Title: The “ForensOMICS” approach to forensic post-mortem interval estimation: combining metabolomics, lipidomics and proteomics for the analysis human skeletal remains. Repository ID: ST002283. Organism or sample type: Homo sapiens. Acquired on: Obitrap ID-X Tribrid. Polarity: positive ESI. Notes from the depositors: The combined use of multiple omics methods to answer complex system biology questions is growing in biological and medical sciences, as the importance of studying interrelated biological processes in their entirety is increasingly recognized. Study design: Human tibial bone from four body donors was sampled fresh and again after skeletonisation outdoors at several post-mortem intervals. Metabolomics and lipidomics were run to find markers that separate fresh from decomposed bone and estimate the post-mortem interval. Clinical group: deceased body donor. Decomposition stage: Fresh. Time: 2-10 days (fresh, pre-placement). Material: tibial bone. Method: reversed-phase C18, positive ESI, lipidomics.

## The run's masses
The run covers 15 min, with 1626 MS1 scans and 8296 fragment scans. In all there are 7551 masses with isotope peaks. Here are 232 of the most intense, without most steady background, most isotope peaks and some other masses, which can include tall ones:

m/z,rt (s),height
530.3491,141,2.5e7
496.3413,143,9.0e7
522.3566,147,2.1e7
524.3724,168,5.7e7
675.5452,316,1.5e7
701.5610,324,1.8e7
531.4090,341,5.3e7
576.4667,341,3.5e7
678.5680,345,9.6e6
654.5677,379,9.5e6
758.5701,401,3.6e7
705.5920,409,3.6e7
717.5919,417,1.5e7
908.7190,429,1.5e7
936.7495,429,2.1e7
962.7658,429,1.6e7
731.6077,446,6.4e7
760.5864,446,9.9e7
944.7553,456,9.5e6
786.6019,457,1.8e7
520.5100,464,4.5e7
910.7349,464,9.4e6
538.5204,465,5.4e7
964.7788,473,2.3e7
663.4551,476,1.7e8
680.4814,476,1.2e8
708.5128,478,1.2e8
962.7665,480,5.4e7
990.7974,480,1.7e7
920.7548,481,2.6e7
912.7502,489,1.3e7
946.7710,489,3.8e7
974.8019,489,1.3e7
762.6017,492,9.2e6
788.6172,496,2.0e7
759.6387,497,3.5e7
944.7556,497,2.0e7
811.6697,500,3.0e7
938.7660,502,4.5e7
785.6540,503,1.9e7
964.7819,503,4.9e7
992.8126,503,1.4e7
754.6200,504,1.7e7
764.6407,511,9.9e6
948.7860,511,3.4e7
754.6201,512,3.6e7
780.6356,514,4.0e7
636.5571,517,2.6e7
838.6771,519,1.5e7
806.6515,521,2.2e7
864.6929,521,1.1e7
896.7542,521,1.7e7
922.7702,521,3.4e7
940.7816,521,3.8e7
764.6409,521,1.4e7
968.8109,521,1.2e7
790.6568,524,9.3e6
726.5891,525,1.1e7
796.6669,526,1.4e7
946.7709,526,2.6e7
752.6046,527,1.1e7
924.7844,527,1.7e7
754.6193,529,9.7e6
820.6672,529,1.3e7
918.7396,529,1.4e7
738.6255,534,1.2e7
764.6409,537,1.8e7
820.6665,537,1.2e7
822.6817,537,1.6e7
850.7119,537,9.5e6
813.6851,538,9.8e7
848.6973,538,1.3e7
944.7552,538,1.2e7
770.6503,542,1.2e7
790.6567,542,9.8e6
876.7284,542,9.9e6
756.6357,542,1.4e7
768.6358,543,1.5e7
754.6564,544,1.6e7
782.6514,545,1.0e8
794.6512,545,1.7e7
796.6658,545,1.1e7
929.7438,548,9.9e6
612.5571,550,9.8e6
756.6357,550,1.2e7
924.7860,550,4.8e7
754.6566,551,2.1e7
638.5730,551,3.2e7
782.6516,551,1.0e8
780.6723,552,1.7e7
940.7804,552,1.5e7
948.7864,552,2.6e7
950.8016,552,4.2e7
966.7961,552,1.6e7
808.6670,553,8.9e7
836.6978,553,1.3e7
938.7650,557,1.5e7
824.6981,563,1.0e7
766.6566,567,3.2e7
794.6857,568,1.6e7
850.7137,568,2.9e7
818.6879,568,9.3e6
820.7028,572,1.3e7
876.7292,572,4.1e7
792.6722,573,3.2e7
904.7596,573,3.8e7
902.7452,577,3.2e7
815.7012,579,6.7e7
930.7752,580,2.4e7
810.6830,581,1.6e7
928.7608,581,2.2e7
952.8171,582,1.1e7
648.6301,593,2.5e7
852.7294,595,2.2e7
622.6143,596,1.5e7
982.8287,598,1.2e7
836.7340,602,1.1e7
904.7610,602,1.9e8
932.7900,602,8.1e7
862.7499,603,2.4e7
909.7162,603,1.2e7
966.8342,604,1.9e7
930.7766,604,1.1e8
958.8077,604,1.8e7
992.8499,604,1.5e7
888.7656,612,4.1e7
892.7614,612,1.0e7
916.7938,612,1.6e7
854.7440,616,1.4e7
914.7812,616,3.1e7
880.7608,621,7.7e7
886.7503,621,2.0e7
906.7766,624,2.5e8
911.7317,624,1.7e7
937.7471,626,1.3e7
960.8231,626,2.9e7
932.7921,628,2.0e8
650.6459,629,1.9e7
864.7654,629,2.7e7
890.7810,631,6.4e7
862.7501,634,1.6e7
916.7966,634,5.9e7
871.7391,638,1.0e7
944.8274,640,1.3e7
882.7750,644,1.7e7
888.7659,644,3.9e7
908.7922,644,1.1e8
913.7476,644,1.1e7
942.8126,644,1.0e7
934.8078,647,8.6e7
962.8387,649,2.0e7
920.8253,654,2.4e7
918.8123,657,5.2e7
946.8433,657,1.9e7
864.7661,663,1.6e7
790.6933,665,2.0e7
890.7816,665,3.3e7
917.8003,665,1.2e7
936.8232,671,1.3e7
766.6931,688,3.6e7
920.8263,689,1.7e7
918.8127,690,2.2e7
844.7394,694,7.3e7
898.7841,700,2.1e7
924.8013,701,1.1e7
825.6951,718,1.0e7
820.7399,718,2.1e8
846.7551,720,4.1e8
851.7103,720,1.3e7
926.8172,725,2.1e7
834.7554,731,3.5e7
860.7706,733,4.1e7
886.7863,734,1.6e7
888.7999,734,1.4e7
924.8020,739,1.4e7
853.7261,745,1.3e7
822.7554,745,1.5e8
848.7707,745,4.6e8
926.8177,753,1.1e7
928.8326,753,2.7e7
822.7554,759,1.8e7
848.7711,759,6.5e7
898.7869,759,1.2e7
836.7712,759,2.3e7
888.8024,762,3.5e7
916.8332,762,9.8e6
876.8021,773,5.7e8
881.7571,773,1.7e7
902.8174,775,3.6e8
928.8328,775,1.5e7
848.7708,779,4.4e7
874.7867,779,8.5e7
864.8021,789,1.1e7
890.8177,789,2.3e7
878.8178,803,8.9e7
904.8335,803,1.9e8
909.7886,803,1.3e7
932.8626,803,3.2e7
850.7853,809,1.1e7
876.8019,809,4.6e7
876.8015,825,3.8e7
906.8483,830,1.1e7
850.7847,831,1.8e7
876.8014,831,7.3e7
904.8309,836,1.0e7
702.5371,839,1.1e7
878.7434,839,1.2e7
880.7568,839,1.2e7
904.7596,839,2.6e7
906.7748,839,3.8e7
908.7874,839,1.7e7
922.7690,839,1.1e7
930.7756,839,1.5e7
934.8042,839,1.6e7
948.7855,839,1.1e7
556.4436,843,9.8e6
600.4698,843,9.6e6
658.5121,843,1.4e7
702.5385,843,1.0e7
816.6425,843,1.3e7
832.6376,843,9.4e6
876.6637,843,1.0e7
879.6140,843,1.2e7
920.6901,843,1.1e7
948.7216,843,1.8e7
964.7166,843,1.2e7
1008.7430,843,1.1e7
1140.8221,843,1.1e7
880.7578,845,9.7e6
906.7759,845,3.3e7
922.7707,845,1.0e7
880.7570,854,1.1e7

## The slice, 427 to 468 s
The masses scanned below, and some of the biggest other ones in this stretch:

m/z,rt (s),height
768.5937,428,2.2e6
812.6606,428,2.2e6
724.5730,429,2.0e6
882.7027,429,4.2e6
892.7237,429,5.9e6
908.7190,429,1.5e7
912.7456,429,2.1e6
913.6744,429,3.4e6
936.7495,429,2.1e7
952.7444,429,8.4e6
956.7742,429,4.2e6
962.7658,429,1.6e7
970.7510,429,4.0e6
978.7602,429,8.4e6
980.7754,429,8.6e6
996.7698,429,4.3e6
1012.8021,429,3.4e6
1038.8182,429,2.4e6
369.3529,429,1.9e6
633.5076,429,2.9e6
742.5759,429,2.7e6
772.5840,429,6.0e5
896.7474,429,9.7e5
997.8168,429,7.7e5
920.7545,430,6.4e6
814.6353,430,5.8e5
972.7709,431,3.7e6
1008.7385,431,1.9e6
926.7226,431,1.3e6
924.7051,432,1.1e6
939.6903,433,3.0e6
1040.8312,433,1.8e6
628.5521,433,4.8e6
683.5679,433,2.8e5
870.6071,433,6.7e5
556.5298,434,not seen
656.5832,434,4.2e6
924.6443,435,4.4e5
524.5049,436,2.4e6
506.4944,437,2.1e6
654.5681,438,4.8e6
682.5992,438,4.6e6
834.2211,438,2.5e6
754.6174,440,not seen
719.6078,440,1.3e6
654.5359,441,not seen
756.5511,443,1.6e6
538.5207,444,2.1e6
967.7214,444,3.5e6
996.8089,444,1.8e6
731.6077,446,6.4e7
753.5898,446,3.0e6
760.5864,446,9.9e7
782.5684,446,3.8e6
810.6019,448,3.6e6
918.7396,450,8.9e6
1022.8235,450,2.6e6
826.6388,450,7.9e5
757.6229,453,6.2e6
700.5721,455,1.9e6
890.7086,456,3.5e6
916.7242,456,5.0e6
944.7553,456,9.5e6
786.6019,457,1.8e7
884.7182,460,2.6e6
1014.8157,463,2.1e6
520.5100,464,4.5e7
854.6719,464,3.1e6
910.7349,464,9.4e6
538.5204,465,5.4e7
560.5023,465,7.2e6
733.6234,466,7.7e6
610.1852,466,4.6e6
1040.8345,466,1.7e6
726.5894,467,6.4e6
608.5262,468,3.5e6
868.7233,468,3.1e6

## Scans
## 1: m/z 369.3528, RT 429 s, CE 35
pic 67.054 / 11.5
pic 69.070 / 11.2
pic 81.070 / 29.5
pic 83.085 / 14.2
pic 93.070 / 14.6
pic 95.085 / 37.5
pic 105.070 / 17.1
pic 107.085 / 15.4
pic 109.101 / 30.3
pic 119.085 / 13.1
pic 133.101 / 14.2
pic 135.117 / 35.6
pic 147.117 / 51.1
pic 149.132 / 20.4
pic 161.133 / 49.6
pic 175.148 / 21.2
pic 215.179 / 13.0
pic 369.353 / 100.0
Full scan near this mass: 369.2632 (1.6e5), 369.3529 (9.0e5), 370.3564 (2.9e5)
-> Ion formula C27H45+; adduct and structure open. Likely class: Steroids and steroid derivatives.
Peak formulas, by exact mass: 67.054 = C5H7+ | 69.070 = C5H9+ | 81.070 = C6H9+ | 83.085 = C6H11+ | 93.070 = C7H9+ | 95.085 = C7H11+ | 105.070 = C8H9+ | 107.085 = C8H11+ | 109.101 = C8H13+ | 119.085 = C9H11+ | 147.117 = C11H15+ | 149.132 = C11H17+ | 161.133 = C12H17+ | 175.148 = C13H19+ | 215.179 = C16H23+ | 369.353 = precursor

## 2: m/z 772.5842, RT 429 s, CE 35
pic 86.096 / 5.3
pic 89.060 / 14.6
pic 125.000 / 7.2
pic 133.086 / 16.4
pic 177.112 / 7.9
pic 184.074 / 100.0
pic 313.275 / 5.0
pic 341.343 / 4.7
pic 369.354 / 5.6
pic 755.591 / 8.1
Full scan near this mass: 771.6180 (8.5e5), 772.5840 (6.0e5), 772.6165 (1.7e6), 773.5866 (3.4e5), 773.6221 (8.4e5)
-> Tentative composition C43H83NO8P+.
Peak formulas, by exact mass: 86.096 = C5H12N+ | 125.000 = C2H6O4P+ | 184.074 = C5H15NO4P+ | 313.275 = C19H37O3+ | 341.343 = C22H45O2+

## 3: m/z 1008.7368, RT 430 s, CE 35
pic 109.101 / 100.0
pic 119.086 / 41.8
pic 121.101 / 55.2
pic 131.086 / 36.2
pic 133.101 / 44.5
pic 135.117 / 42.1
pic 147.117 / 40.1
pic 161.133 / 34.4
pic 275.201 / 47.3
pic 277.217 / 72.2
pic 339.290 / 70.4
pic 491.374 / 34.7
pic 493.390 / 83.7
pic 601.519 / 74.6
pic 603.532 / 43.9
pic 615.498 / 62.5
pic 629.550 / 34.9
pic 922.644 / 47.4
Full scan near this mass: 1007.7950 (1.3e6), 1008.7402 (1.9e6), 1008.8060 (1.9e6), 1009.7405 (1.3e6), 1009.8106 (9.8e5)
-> Small ions: 161.133 C12H17+, 147.117 C11H15+, 131.086 C10H11+, 119.086 C9H11+, 109.101 C8H13+. No confident formula. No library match.

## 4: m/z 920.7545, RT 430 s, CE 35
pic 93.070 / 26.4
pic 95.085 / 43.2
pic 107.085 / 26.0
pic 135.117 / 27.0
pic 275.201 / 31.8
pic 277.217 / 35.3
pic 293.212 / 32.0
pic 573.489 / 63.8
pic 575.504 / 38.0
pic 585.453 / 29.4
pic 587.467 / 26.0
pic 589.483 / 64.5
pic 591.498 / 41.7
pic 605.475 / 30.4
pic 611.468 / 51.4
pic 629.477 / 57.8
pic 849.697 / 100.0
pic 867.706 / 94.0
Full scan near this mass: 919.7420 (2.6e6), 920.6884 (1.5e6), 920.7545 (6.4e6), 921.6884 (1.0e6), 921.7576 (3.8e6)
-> Tentative composition C55H102NO9+.
Peak formulas, by exact mass: 93.070 = C7H9+ | 95.085 = C7H11+ | 107.085 = C8H11+ | 275.201 = C18H27O2+ | 277.217 = C18H29O2+ | 293.212 = C18H29O3+ | 573.489 = C37H65O4+ | 575.504 = C37H67O4+ | 587.467 = C37H63O5+ | 589.483 = C37H65O5+ | 591.498 = C37H67O5+ | 605.475 = C37H65O6+ | 849.697 = C55H93O6+ | 867.706 = C55H95O7+

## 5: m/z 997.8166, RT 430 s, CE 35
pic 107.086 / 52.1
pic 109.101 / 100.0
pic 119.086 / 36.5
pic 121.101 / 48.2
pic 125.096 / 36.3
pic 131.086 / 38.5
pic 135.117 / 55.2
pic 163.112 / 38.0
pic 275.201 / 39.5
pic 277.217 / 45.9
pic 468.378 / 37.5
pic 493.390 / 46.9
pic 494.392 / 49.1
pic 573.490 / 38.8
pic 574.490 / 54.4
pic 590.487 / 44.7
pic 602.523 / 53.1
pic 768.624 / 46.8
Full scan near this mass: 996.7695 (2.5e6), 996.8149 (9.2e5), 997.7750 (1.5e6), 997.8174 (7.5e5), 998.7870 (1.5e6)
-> Small ions: 163.112 C11H15O+, 131.086 C10H11+, 125.096 C8H13O+, 119.086 C9H11+, 109.101 C8H13+, 107.086 C8H11+. No confident formula. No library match. The spectrum may be mixed.

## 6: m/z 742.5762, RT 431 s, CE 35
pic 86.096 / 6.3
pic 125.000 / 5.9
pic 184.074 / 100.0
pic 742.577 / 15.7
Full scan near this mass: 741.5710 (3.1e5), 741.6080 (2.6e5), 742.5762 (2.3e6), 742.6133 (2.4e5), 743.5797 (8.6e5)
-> Likely the lipid PC O-34:3 (C42H80NO7P, [M+H]+).
Peak formulas, by exact mass: 86.096 = C5H12N+ | 125.000 = C2H6O4P+ | 184.074 = C5H15NO4P+ | 742.577 = precursor

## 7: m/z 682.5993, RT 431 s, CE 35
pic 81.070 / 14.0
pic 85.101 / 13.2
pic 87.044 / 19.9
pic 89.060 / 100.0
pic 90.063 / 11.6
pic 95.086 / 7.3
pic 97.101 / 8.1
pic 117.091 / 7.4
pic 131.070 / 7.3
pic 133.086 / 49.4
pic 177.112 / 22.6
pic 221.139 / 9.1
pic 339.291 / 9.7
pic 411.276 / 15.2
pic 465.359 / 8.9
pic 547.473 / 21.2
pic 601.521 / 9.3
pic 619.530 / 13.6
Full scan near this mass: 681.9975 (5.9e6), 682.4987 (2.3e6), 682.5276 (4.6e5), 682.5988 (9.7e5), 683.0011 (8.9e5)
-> C41H80NO6+; most likely C41H76O6 as [M+NH4]+. No structure assigned. The spectrum may be mixed.
Peak formulas, by exact mass: 81.070 = C6H9+ | 85.101 = C6H13+ | 87.044 = C4H7O2+ | 95.086 = C7H11+ | 97.101 = C7H13+ | 117.091 = C6H13O2+ | 131.070 = C6H11O3+ | 339.291 = C21H39O3+ | 601.521 = C39H69O4+ | 619.530 = C39H71O5+

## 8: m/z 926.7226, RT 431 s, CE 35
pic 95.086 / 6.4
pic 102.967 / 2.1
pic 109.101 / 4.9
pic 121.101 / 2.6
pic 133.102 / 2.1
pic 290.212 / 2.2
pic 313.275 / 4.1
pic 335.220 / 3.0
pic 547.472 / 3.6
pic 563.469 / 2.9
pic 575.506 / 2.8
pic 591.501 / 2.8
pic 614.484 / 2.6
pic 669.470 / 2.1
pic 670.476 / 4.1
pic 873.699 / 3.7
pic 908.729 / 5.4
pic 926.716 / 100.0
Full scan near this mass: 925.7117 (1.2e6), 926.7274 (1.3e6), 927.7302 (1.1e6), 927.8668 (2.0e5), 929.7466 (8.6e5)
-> Small ions: 109.101 C8H13+, 95.086 C7H11+. No confident formula. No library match.

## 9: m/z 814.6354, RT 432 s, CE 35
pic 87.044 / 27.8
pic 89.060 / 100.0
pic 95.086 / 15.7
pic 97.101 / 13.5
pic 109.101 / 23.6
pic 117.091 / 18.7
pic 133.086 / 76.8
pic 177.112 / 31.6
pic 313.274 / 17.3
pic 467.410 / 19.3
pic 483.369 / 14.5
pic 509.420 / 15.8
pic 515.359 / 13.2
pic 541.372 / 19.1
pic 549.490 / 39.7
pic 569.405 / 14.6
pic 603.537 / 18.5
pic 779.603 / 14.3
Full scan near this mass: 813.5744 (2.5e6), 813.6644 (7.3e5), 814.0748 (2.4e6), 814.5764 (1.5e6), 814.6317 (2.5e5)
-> Small ions: 117.091 C6H13O2+, 109.101 C8H13+, 97.101 C7H13+, 95.086 C7H11+, 89.060 C4H9O2+, 87.044 C4H7O2+. No confident formula. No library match. The spectrum may be mixed.

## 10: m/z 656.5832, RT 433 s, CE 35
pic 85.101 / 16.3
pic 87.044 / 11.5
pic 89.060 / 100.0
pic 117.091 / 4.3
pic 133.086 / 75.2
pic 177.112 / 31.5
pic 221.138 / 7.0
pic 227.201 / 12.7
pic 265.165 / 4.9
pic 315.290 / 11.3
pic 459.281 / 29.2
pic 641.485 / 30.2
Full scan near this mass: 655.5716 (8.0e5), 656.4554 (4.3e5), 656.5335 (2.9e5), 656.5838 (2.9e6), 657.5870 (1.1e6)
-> Tentative composition C39H78NO6+.
Peak formulas, by exact mass: 85.101 = C6H13+ | 87.044 = C4H7O2+ | 117.091 = C6H13O2+ | 227.201 = C14H27O2+ | 265.165 = C12H25O6+ | 315.290 = C19H39O3+

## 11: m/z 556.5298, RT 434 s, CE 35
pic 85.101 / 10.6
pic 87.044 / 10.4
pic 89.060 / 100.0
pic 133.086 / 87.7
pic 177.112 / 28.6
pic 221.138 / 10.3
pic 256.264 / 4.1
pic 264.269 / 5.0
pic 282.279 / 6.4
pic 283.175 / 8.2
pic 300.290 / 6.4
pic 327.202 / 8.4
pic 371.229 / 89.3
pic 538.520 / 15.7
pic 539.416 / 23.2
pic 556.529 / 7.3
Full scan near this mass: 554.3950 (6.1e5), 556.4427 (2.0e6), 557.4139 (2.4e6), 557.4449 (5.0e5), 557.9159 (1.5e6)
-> Tentative composition C34H70NO4+.
Peak formulas, by exact mass: 85.101 = C6H13+ | 87.044 = C4H7O2+ | 256.264 = C16H34NO+ | 264.269 = C18H34N+ | 282.279 = C18H36NO+ | 300.290 = C18H38NO2+ | 538.520 = C34H68NO3+ | 556.529 = precursor

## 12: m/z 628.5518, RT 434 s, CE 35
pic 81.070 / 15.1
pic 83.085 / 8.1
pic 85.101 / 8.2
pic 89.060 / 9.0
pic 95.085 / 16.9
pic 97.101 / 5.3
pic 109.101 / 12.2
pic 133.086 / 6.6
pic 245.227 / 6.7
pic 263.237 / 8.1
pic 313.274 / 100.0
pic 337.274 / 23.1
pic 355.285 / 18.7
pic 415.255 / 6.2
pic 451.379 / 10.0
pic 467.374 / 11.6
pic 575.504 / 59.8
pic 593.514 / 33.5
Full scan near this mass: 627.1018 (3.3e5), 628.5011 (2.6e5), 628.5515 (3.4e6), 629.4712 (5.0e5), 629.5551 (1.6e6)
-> C37H74NO6+; most likely C37H70O6 as [M+NH4]+. No structure assigned.
Peak formulas, by exact mass: 81.070 = C6H9+ | 83.085 = C6H11+ | 85.101 = C6H13+ | 95.085 = C7H11+ | 97.101 = C7H13+ | 109.101 = C8H13+ | 245.227 = C18H29+ | 263.237 = C18H31O+ | 313.274 = C19H37O3+ | 337.274 = C21H37O3+ | 355.285 = C21H39O4+ | 575.504 = C37H67O4+ | 593.514 = C37H69O5+

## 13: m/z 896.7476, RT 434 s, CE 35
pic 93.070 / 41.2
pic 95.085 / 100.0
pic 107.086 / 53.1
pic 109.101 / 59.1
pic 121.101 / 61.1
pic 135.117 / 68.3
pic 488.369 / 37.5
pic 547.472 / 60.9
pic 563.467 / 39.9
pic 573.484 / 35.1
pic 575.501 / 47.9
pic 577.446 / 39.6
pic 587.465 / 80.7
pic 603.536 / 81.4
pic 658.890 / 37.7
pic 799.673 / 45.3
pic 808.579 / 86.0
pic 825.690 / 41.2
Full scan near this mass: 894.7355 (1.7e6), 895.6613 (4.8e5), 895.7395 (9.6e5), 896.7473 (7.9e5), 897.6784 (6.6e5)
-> Tentative composition C53H103NO7P+. Likely class: Glycerophospholipids.
Peak formulas, by exact mass: 93.070 = C7H9+ | 95.085 = C7H11+ | 107.086 = C8H11+ | 109.101 = C8H13+ | 547.472 = C35H63O4+ | 575.501 = C37H67O4+ | 603.536 = C39H71O4+ | 799.673 = C51H92O4P+ | 825.690 = C53H94O4P+

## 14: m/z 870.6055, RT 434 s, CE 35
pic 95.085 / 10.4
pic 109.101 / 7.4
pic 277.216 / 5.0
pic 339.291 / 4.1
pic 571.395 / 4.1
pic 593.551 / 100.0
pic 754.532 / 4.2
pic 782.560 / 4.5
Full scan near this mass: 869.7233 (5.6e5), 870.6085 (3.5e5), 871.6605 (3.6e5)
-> phosphatidylinositol; PI 35:0; C44H85O13P; [M+NH4]+. Sum composition; the individual chains are not resolved.
Peak formulas, by exact mass: 95.085 = C7H11+ | 109.101 = C8H13+ | 277.216 = C18H29O2+ | 571.395 = C28H60O9P+ | 593.551 = C38H73O4+

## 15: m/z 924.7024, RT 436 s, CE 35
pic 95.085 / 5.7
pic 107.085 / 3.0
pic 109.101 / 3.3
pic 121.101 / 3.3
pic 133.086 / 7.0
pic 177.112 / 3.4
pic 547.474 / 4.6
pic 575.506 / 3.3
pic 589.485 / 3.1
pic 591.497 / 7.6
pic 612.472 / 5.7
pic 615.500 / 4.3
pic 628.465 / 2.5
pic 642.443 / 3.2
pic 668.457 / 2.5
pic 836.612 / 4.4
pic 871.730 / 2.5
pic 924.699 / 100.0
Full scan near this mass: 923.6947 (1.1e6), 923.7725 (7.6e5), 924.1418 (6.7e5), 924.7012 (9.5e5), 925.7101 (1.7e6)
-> Small ions: 109.101 C8H13+, 107.085 C8H11+, 95.085 C7H11+. No confident formula. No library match. The spectrum may be mixed.

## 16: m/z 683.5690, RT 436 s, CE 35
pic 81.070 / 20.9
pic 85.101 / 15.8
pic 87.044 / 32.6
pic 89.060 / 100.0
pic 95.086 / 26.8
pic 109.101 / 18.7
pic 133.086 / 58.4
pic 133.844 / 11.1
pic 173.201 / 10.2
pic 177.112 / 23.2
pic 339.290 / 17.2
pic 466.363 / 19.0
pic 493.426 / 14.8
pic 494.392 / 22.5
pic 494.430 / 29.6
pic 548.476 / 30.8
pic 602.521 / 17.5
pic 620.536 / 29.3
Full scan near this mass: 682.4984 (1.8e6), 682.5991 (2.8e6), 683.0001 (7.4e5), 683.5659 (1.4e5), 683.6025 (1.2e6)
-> Small ions: 173.201 C10H25N2+, 109.101 C8H13+, 95.086 C7H11+, 89.060 C4H9O2+, 87.044 C4H7O2+, 85.101 C6H13+, 81.070 C6H9+. No confident formula. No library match. The spectrum may be mixed.

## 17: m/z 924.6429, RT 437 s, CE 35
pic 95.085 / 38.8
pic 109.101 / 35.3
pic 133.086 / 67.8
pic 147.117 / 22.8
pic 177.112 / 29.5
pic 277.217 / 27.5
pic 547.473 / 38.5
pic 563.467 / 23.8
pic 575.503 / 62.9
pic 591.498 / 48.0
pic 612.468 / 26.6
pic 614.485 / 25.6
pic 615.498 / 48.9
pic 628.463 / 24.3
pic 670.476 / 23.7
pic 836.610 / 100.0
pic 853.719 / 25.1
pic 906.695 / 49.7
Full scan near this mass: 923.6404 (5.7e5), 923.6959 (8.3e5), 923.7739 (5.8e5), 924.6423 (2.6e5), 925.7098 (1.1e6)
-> Small ions: 147.117 C11H15+, 109.101 C8H13+, 95.085 C7H11+. No confident formula. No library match. The spectrum may be mixed.

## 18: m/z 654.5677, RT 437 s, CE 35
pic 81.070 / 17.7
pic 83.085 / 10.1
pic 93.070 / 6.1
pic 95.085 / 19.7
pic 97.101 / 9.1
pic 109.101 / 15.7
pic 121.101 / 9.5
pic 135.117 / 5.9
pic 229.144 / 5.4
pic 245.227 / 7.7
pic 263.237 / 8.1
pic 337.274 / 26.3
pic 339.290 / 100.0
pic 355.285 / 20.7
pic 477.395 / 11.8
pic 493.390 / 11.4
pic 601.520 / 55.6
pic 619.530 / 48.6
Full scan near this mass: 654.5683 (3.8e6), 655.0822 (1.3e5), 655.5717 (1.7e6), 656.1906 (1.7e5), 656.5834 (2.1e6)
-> C39H76NO6+; most likely C39H72O6 as [M+NH4]+. No structure assigned.
Peak formulas, by exact mass: 81.070 = C6H9+ | 83.085 = C6H11+ | 93.070 = C7H9+ | 95.085 = C7H11+ | 97.101 = C7H13+ | 109.101 = C8H13+ | 229.144 = C12H21O4+ | 245.227 = C18H29+ | 263.237 = C18H31O+ | 337.274 = C21H37O3+ | 339.290 = C21H39O3+ | 355.285 = C21H39O4+ | 601.520 = C39H69O4+ | 619.530 = C39H71O5+

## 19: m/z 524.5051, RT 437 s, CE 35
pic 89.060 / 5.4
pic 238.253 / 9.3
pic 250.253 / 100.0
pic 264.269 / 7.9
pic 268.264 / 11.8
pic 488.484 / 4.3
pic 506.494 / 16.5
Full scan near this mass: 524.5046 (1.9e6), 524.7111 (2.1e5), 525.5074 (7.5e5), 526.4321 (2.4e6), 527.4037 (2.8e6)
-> C33H66NO3+; most likely C33H65NO3 as [M+H]+. No structure assigned. Likely class: Sphingolipids.
Peak formulas, by exact mass: 238.253 = C16H32N+ | 250.253 = C17H32N+ | 264.269 = C18H34N+ | 268.264 = C17H34NO+ | 488.484 = C33H62NO+ | 506.494 = C33H64NO2+

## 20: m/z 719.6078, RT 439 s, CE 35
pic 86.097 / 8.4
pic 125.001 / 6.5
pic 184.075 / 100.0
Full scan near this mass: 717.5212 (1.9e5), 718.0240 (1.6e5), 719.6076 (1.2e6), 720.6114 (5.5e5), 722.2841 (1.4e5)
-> C40H84N2O6P+; most likely C40H83N2O6P as [M+H]+. No structure assigned. Likely class: Sphingolipids.
Peak formulas, by exact mass: 86.097 = C5H12N+ | 184.075 = C12H10NO+

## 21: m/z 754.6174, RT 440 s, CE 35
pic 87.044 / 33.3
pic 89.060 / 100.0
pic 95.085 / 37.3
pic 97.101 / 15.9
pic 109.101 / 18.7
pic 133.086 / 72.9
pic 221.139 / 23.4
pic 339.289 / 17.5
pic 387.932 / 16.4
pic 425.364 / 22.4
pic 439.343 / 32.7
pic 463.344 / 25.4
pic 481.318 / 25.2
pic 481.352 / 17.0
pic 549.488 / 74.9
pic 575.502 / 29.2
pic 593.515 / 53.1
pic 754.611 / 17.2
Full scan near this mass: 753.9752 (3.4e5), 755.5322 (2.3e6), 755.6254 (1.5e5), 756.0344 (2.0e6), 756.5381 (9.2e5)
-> Tentative composition C44H84NO8+. This scan alone may not settle the call.
Peak formulas, by exact mass: 87.044 = C4H7O2+ | 95.085 = C7H11+ | 97.101 = C7H13+ | 109.101 = C8H13+ | 339.289 = C21H39O3+ | 425.364 = C26H49O4+ | 439.343 = C26H47O5+ | 481.352 = C28H49O6+ | 549.488 = C35H65O4+ | 575.502 = C37H67O4+ | 593.515 = C37H69O5+ | 754.611 = precursor

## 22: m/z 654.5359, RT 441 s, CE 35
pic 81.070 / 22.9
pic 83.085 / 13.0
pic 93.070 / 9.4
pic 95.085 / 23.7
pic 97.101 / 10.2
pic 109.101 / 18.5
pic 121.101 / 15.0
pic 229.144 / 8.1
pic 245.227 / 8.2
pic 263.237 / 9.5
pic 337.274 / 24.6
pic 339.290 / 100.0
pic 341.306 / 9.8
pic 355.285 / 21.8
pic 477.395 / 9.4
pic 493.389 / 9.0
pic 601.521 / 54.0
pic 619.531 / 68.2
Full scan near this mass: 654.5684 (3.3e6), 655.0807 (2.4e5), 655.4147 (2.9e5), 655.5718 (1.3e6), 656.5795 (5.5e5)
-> Small ions: 109.101 C8H13+, 97.101 C7H13+, 95.085 C7H11+, 93.070 C7H9+, 83.085 C6H11+, 81.070 C6H9+. No confident formula. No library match.

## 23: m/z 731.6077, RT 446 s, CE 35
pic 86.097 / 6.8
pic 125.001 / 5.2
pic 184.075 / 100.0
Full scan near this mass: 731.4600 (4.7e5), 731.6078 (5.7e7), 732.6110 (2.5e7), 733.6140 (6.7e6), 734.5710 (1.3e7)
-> Ion formula C41H84N2O6P+; adduct and structure open.
Peak formulas, by exact mass: 86.097 = C5H12N+ | 125.001 = C2H6O4P+ | 184.075 = C12H10NO+

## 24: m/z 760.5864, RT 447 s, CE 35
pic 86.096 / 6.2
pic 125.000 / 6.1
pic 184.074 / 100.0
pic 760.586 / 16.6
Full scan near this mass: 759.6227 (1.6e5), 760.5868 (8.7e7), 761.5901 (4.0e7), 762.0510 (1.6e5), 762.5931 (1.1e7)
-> C42H83NO8P+; most likely C42H82NO8P as [M+H]+. No structure assigned. Likely class: Glycerophospholipids.
Peak formulas, by exact mass: 86.096 = C5H12N+ | 125.000 = C2H6O4P+ | 184.074 = C5H15NO4P+ | 760.586 = precursor

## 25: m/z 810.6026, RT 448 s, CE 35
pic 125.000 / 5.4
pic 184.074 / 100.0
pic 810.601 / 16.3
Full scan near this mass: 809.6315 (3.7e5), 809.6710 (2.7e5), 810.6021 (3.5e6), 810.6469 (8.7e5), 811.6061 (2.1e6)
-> C46H85NO8P+; most likely C46H84NO8P as [M+H]+. No structure assigned. Likely class: Glycerophospholipids.
Peak formulas, by exact mass: 125.000 = C2H6O4P+ | 184.074 = C5H15NO4P+ | 810.601 = precursor

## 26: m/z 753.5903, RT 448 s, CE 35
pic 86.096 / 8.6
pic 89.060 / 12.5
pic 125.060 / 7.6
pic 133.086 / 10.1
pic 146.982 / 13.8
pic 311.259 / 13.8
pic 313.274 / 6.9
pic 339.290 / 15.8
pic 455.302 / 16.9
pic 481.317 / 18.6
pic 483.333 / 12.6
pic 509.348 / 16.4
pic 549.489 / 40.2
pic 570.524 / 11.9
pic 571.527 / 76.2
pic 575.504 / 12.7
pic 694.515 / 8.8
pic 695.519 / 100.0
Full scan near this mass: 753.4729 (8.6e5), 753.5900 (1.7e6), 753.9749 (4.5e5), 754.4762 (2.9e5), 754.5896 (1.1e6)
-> Likely the lipid SM 36:1;O2 (C41H83N2O6P, [M+Na]+).
Peak formulas, by exact mass: 86.096 = C5H12N+ | 125.060 = C7H9O2+ | 146.982 = C2H5NaO4P+ | 455.302 = C22H45N2NaO4P+ | 481.317 = C24H47N2NaO4P+ | 483.333 = C24H49N2NaO4P+ | 509.348 = C26H51N2NaO4P+ | 694.515 = C38H74NNaO6P+

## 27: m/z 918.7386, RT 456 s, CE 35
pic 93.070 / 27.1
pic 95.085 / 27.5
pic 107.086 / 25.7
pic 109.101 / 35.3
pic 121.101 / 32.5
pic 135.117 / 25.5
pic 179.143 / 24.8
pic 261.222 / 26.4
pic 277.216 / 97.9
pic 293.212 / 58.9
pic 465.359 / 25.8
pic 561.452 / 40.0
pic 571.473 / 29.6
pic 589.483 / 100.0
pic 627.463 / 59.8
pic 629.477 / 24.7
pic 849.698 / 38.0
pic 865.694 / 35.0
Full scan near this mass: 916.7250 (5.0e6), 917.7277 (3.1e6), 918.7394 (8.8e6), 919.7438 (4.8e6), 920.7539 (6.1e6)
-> Tentative composition C55H100NO9+.
Peak formulas, by exact mass: 93.070 = C7H9+ | 95.085 = C7H11+ | 107.086 = C8H11+ | 109.101 = C8H13+ | 179.143 = C12H19O+ | 261.222 = C18H29O+ | 277.216 = C18H29O2+ | 293.212 = C18H29O3+ | 465.359 = C28H49O5+ | 561.452 = C35H61O5+ | 571.473 = C37H63O4+ | 589.483 = C37H65O5+ | 629.477 = C39H65O6+ | 865.694 = C55H93O7+

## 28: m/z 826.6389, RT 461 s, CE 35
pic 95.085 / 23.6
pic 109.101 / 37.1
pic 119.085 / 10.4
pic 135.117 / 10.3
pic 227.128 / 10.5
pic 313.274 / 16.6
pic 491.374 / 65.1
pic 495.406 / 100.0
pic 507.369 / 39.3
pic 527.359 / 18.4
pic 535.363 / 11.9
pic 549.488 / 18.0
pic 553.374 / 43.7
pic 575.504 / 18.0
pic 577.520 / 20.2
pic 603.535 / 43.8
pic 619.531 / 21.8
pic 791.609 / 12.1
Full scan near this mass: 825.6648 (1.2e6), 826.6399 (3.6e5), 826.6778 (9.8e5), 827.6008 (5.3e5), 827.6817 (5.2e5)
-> Tentative composition C47H88NO10+. The spectrum may be mixed.
Peak formulas, by exact mass: 95.085 = C7H11+ | 109.101 = C8H13+ | 119.085 = C9H11+ | 227.128 = C12H19O4+ | 313.274 = C19H37O3+ | 491.374 = C30H51O5+ | 495.406 = C30H55O5+ | 507.369 = C30H51O6+ | 527.359 = C29H51O8+ | 549.488 = C35H65O4+ | 553.374 = C31H53O8+ | 575.504 = C37H67O4+ | 577.520 = C37H69O4+ | 603.535 = C39H71O4+ | 619.531 = C39H71O5+

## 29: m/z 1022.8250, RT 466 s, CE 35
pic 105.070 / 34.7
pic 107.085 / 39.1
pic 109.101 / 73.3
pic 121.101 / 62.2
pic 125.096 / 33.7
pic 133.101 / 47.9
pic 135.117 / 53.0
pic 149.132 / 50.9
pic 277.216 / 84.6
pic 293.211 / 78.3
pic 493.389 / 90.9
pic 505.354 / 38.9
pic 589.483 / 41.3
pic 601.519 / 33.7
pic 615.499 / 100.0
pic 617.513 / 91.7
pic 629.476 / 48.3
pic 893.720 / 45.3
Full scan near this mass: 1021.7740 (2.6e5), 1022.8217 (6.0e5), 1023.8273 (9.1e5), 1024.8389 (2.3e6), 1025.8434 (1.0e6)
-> Small ions: 149.132 C11H17+, 125.096 C8H13O+, 109.101 C8H13+, 107.085 C8H11+, 105.070 C8H9+. No confident formula. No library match.

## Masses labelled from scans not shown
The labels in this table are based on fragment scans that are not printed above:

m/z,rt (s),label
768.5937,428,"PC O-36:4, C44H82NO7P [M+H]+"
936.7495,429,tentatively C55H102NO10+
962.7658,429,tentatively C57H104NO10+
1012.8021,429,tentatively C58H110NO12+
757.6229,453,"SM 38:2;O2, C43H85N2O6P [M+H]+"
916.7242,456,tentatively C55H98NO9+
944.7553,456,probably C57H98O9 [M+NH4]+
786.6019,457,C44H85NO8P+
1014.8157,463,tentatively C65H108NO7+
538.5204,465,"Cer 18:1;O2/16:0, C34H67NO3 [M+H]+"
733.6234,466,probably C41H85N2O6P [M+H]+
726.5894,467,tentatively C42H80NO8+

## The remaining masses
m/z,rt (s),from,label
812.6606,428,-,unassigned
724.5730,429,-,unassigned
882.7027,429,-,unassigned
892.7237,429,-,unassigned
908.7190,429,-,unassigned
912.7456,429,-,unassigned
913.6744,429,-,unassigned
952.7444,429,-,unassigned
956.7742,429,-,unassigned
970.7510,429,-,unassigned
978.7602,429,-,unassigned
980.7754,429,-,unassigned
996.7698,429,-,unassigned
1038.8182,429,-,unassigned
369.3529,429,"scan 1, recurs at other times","C27H45+ (perhaps background, or a peak's tail)"
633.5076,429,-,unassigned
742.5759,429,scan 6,"likely PC O-34:3, C42H80NO7P [M+H]+"
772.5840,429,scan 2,tentatively C43H83NO8P+
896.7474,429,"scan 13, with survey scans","probably an isotope peak of 894.7368, and not the ion that its scan alone suggests"
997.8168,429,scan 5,unassigned
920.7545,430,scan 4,tentatively C55H102NO9+
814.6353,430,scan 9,unassigned
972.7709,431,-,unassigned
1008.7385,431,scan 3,unassigned
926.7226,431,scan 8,unassigned
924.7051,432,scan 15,unassigned
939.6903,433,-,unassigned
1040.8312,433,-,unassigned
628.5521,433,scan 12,probably C37H70O6 [M+NH4]+
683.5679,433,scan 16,unassigned
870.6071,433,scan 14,"PI 35:0, C44H85O13P [M+NH4]+"
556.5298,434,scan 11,"tentatively C34H70NO4+ (not in the survey scan, so doubtful)"
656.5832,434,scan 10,tentatively C39H78NO6+
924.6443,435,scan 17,unassigned
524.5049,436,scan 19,probably C33H65NO3 [M+H]+
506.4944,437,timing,probably [M+H-H2O]+ of the molecule that gives 524.5049 (C33H65NO3)
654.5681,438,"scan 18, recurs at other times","probably C39H72O6 [M+NH4]+ (perhaps background, or a peak's tail)"
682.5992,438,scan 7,probably C41H76O6 [M+NH4]+ (the spectrum may be mixed)
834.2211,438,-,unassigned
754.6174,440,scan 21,"tentatively C44H84NO8+ (not in the survey scan, so doubtful)"
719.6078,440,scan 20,probably C40H83N2O6P [M+H]+
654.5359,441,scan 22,unassigned
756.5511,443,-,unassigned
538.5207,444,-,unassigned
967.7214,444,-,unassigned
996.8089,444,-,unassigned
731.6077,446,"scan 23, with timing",probably [M+H]+ of the molecule that gives 753.5898 (likely SM 36:1;O2)
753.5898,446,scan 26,"likely SM 36:1;O2, C41H83N2O6P [M+Na]+"
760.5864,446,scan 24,probably C42H82NO8P [M+H]+
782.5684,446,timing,probably [M+Na]+ of the molecule that gives 760.5864 (C42H82NO8P)
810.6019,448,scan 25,probably C46H84NO8P [M+H]+
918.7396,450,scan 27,tentatively C55H100NO9+
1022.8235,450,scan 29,unassigned
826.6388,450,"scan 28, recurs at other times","tentatively C47H88NO10+ (the spectrum may be mixed) (perhaps background, or a peak's tail)"
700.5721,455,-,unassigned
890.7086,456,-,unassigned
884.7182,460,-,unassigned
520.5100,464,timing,probably [M+H-H2O]+ of the molecule that gives 538.5204 (Cer 18:1;O2/16:0)
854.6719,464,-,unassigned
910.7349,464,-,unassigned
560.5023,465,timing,probably [M+Na]+ of the molecule that gives 538.5204 (Cer 18:1;O2/16:0)
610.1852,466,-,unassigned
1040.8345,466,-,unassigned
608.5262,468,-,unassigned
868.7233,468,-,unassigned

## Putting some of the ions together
- At 436 s, 2 masses probably come from one molecule, C33H65NO3: 524.5049 [M+H]+ and 506.4944 [M+H-H2O]+.
- At 446 s, 2 masses probably come from one molecule, likely SM 36:1;O2 (C41H83N2O6P): 753.5898 [M+Na]+ and 731.6077 [M+H]+.
- At 446 s, 2 masses probably come from one molecule, C42H82NO8P: 760.5864 [M+H]+ and 782.5684 [M+Na]+.
- At 465 s, 3 masses probably come from one molecule, Cer 18:1;O2/16:0 (C34H67NO3): 538.5204 [M+H]+, 560.5023 [M+Na]+ and 520.5100 [M+H-H2O]+.